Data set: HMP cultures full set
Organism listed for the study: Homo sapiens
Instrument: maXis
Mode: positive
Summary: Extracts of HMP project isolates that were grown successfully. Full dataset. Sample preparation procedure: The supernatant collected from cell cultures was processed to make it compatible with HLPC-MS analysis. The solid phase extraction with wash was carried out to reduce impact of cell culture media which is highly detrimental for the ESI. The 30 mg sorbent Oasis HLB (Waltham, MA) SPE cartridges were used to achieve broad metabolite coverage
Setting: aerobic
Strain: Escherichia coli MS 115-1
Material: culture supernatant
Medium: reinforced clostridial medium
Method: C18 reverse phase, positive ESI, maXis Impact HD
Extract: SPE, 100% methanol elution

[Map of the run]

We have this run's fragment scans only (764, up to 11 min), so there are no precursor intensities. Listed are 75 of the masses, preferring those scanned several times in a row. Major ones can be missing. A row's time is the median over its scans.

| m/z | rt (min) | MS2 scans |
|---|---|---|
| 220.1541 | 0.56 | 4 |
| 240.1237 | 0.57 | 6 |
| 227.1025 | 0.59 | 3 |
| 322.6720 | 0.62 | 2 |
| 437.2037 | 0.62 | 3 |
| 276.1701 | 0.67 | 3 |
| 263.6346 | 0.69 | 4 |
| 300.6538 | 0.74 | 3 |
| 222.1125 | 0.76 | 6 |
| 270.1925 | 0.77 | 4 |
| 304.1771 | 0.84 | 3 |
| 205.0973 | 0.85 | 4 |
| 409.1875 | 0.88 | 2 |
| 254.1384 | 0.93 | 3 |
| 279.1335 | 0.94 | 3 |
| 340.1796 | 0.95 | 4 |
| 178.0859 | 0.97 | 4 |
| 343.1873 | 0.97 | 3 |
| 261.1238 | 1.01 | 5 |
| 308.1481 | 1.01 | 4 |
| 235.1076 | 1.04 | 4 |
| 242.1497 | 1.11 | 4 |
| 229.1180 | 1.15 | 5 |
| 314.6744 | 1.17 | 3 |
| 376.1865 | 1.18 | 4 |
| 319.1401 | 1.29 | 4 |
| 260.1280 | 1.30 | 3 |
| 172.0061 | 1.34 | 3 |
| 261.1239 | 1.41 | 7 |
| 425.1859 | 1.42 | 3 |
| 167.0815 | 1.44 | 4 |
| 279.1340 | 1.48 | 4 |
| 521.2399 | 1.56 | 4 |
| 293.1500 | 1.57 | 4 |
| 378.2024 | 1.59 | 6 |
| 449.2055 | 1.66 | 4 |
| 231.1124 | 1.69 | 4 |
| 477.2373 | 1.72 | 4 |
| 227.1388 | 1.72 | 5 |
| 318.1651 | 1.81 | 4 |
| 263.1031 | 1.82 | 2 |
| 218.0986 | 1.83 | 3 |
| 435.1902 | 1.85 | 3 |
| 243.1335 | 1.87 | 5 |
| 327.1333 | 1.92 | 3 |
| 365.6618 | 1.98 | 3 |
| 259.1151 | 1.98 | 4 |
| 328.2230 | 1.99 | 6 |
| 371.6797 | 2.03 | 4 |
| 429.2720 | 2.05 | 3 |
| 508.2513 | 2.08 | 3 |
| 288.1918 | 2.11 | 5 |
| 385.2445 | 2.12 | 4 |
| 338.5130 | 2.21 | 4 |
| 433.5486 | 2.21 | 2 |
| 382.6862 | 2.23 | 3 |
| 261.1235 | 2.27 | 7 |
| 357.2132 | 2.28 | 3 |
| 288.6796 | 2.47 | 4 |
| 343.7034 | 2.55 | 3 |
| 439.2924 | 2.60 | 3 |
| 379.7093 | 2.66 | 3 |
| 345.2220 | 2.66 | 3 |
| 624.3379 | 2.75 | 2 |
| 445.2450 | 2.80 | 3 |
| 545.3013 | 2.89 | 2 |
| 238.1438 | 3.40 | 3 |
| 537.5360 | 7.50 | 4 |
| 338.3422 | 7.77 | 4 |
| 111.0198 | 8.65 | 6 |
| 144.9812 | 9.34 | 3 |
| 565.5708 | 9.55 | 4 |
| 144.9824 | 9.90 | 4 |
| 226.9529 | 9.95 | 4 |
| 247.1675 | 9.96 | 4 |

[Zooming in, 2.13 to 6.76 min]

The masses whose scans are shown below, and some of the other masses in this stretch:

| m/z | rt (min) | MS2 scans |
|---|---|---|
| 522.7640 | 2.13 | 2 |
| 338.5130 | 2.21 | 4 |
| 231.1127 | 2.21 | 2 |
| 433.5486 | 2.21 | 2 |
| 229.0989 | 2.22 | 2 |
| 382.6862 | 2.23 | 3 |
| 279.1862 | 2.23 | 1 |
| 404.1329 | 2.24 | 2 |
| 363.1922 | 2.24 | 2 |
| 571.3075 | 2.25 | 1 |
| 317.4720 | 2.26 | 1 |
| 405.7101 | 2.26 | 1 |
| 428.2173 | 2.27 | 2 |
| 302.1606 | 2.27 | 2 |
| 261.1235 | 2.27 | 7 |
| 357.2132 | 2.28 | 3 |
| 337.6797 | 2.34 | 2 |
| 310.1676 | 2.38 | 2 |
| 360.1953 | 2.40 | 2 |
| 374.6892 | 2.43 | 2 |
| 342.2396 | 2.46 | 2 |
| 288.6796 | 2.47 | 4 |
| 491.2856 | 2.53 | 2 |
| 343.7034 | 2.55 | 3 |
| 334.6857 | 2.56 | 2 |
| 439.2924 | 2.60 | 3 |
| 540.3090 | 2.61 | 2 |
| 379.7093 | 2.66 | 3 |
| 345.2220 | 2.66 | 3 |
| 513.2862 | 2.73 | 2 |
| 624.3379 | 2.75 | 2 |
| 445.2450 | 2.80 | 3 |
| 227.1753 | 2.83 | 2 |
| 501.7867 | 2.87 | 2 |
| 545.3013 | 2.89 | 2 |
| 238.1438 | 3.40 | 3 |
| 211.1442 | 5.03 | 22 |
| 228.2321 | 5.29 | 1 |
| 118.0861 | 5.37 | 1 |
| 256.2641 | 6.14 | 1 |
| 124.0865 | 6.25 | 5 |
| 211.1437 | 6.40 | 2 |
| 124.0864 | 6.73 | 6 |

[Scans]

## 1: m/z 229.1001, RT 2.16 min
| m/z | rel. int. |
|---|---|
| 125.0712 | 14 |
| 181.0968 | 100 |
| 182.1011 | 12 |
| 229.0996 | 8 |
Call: [M+H]+ of C10H16N2O2S; a weak lead is cyclo(methionylpropyl), CSCCC1NC(=O)C2CCCN2C1=O or something close to it. Confidence 0.59.
Peak formulas, by exact mass: 125.0712 = C6H9N2O+; 181.0968 = C9H13N2O2+ (CH4S lost); 229.0996 = C10H17N2O2S+ (precursor)

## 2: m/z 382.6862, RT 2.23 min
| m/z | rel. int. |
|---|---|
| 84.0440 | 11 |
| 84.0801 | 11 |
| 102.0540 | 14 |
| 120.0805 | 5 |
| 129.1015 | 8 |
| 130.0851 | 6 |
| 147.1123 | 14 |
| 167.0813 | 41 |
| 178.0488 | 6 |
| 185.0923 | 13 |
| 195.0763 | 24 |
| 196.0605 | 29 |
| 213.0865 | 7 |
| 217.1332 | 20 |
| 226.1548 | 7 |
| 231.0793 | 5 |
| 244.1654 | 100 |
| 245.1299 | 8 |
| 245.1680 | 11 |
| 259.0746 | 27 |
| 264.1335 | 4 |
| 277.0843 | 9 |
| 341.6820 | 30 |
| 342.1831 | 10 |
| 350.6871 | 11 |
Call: Low-mass fragments fit 102.0540 C4H8NO2+, 84.0801 C5H10N+, 84.0440 C4H6NO+.

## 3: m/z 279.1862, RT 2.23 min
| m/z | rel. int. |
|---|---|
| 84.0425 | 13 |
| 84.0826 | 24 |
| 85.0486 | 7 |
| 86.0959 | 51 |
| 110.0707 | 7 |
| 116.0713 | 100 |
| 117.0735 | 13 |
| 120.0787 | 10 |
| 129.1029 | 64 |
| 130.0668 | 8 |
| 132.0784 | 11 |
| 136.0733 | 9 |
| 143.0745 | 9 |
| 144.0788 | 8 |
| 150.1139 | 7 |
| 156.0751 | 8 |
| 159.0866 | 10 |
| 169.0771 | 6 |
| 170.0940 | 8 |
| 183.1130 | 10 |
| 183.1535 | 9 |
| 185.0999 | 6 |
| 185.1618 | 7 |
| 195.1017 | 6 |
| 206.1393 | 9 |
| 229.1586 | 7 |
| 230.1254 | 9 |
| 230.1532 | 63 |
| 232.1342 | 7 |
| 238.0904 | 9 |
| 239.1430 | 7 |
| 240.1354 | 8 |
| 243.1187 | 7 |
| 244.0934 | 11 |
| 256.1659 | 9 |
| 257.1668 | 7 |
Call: Ion formula probably C19H23N2+. This scan alone may not settle the call. Some main peaks are unassigned, so the spectrum may be mixed.

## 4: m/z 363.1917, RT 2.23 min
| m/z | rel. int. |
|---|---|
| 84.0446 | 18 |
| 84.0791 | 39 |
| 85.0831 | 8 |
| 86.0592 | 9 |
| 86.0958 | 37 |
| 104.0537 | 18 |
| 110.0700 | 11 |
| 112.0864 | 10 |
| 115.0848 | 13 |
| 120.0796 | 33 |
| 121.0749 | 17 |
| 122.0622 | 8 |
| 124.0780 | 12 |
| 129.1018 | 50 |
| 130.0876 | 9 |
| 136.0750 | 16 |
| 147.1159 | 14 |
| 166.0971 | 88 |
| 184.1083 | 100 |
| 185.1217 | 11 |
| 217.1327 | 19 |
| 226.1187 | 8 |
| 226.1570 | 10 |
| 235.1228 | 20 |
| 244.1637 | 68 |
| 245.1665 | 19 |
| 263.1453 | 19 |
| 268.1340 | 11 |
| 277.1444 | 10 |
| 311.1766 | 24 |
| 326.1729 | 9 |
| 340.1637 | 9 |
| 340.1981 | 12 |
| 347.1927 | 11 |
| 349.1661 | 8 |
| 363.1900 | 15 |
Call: Precursor loses C6H10O4 to 217.1327. Low-mass fragments fit 86.0958 C5H12N+, 86.0592 C4H8NO+, 84.0446 C4H6NO+. Often a marker: 86.0958 (leucine or isoleucine immonium), 84.0446 (glutamate or glutamine fragment); isomers are possible.

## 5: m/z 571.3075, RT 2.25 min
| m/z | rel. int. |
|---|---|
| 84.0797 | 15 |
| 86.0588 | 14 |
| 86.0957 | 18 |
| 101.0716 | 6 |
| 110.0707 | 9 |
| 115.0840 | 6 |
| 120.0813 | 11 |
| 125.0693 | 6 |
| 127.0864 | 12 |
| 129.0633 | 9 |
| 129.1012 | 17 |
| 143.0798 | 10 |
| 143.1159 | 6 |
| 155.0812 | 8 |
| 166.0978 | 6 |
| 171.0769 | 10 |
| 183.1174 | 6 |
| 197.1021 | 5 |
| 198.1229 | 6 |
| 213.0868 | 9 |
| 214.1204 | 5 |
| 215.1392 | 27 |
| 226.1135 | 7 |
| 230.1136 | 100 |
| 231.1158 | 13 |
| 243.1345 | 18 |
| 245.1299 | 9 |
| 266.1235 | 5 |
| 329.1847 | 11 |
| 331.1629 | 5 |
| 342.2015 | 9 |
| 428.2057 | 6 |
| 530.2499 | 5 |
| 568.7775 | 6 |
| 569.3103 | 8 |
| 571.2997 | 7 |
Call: Ion formula probably C25H43N6O9+. Confidence 0.57.
Peak formulas, by exact mass: 84.0797 = C5H10N+; 86.0588 = C4H8NO+; 86.0957 = C5H12N+; 101.0716 = C4H9N2O+; 110.0707 = C5H8N3+; 127.0864 = C6H11N2O+; 129.1012 = C6H13N2O+; 155.0812 = C7H11N2O2+; 166.0978 = C8H12N3O+; 171.0769 = C7H11N2O3+; 183.1174 = C14H15+; 198.1229 = C9H16N3O2+; 215.1392 = C10H19N2O3+; 226.1135 = C5H16N5O5+; 230.1136 = C9H16N3O4+; 245.1299 = C19H17+; 329.1847 = C19H25N2O3+; 342.2015 = C16H28N3O5+
Candidates for C25H42N6O9 [M+H]+, with the chance of each: CCC(C)C(NC(=O)C(N)CCC(=O)O)C(=O)NC(C(=O)N1CCCC1C(=O)NC(CC(N)=O)C(=O)O)C(C)C, p=29%; not listed, p=71%

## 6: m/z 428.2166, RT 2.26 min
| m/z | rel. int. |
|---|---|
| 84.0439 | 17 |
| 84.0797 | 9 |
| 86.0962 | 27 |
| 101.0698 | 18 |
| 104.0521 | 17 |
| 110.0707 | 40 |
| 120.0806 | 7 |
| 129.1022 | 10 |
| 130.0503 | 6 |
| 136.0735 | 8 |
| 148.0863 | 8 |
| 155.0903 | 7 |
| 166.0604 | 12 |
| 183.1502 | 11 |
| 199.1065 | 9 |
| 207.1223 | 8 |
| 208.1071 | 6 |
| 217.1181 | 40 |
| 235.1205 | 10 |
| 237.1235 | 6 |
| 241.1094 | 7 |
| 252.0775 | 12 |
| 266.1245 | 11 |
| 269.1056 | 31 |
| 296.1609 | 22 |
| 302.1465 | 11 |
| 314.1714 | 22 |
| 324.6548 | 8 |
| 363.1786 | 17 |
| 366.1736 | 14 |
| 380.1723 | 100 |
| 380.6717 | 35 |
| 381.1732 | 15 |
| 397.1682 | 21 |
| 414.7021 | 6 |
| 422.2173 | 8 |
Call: Low-mass fragments fit 101.0698 C4H9N2O+, 86.0962 C5H12N+, 84.0797 C5H10N+, 84.0439 C4H6NO+. Often a marker: 86.0962 (leucine or isoleucine immonium), 84.0439 (glutamate or glutamine fragment); isomers are possible. Ranked ion formulas (unconfirmed): C23H30N3O5+ 0.08.

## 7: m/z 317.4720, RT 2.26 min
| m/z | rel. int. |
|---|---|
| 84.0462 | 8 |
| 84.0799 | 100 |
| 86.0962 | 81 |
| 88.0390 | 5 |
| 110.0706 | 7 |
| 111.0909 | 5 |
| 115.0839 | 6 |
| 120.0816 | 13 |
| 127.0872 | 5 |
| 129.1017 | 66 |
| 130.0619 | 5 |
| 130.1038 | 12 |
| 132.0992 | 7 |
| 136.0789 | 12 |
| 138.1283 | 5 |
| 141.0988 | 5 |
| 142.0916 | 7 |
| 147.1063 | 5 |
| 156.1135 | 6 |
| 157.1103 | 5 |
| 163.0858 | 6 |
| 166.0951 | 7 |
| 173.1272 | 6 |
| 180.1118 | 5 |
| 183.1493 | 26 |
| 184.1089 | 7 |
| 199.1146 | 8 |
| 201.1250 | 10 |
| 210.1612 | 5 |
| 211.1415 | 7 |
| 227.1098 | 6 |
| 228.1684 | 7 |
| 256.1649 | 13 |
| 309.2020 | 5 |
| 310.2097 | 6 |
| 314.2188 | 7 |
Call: Low-mass fragments fit 111.0909 C6H11N2+, 88.0390 C3H6NO2+, 86.0962 C5H12N+, 84.0799 C5H10N+. Often a marker: 86.0962 (leucine or isoleucine immonium), 84.0799 (lysine or pipecolate immonium); isomers are possible.

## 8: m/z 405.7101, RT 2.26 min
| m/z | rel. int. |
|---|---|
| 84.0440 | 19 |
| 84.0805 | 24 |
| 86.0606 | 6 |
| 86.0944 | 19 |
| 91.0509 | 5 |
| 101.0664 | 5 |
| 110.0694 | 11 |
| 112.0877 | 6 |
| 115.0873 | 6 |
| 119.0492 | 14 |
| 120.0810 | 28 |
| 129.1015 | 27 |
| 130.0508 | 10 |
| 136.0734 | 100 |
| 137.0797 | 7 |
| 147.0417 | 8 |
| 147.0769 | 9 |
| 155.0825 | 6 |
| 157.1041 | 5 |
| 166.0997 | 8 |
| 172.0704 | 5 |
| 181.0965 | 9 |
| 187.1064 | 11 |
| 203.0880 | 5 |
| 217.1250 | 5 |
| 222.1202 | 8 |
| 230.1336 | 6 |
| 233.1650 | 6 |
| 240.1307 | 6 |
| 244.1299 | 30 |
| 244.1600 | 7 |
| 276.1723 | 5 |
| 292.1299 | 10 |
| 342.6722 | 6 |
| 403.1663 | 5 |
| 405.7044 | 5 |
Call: Low-mass fragments fit 172.0704 C6H10N3O3+, 115.0873 C5H11N2O+, 86.0606 C4H8NO+, 84.0805 C5H10N+, 84.0440 C4H6NO+. Often a marker: 84.0805 (lysine or pipecolate immonium), 84.0440 (glutamate or glutamine fragment); isomers are possible.

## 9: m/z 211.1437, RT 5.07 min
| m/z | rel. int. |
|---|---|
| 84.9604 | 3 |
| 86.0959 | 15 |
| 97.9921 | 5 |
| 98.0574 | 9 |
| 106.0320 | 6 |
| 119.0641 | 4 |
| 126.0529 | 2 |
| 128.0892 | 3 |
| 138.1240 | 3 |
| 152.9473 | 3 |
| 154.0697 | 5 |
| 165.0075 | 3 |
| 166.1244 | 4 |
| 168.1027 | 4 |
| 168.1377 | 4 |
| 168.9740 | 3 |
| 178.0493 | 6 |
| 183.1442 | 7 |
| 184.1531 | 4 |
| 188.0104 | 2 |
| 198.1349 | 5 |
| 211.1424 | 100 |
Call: C11H19N2O2+; most likely C11H18N2O2 as [M+H]+. No structure assigned.

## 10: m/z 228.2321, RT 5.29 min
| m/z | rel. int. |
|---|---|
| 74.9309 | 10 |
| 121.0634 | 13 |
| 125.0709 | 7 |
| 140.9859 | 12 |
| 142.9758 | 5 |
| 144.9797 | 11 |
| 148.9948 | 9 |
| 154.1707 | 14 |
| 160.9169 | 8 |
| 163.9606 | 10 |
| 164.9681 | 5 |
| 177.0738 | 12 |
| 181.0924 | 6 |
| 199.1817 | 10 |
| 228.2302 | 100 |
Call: Ion formula probably C14H30NO+.

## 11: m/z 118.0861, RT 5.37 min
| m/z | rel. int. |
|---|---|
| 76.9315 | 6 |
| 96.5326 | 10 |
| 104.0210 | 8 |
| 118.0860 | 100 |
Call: The ion is C5H12NO2+.

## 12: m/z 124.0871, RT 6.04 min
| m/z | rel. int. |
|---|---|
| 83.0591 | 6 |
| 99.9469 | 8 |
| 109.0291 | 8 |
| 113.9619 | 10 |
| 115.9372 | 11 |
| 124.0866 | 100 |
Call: The ion is C6H10N3+. This scan alone may not settle the call.

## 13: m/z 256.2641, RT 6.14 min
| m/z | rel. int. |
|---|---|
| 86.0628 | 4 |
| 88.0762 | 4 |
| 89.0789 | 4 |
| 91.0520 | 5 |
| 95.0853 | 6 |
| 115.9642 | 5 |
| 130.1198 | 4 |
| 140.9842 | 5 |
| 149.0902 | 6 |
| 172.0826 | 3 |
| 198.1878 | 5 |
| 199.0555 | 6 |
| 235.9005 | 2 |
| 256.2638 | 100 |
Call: Ion formula probably C16H34NO+. This scan alone may not settle the call.

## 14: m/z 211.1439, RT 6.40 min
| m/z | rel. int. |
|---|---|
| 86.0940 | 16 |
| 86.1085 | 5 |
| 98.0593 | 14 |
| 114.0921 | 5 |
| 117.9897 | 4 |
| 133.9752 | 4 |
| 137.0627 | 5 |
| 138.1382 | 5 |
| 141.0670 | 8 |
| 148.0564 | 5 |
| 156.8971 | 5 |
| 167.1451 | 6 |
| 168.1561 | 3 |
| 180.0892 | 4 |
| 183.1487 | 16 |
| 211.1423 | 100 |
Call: Ion formula probably C11H19N2O2+.

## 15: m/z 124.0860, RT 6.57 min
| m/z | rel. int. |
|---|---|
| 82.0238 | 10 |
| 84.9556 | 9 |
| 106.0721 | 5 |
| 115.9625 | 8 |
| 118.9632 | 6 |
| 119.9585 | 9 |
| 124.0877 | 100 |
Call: The ion is C6H10N3+. This scan alone may not settle the call.

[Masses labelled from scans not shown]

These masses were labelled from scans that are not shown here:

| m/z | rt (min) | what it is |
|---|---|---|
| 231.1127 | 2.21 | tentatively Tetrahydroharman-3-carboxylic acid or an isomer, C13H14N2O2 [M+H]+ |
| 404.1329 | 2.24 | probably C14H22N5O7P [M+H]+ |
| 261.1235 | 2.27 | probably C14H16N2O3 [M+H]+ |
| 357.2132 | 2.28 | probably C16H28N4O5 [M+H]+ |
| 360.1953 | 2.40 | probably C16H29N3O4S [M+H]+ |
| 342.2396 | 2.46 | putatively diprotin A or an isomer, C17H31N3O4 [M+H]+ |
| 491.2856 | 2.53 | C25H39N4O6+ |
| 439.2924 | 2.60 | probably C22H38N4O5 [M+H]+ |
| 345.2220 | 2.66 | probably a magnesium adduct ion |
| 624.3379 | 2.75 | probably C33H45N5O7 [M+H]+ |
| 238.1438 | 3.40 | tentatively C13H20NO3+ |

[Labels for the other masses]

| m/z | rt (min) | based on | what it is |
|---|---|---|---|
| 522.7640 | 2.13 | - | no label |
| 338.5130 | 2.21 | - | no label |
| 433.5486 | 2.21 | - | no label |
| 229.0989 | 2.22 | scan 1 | tentatively cyclo(methionylpropyl) or an isomer, C10H16N2O2S [M+H]+ |
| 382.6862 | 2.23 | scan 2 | no label |
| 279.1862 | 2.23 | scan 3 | tentatively C19H23N2+ (the spectrum may be mixed) |
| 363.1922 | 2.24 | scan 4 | no label |
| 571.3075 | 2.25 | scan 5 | tentatively C25H43N6O9+ |
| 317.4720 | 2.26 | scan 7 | no label |
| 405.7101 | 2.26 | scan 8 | no label |
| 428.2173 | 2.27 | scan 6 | no label |
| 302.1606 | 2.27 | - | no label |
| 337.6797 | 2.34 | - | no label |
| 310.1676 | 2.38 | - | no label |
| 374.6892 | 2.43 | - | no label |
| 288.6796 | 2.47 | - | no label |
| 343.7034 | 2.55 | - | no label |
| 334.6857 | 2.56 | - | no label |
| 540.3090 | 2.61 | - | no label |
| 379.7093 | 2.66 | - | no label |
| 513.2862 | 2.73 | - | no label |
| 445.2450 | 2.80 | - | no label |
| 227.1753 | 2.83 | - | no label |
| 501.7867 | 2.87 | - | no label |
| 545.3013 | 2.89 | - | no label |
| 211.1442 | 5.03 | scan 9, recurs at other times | probably C11H18N2O2 [M+H]+ (perhaps background, or a peak's tail) |
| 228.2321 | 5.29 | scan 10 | tentatively C14H30NO+ |
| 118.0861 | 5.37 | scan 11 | probably C5H12NO2+ |
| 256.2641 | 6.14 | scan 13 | tentatively C16H34NO+ |
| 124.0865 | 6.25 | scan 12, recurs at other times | probably C6H10N3+ (perhaps background, or a peak's tail) |
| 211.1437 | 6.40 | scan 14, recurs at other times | tentatively C11H19N2O2+ (perhaps background, or a peak's tail) |
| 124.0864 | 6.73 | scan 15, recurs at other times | probably C6H10N3+ (perhaps background, or a peak's tail) |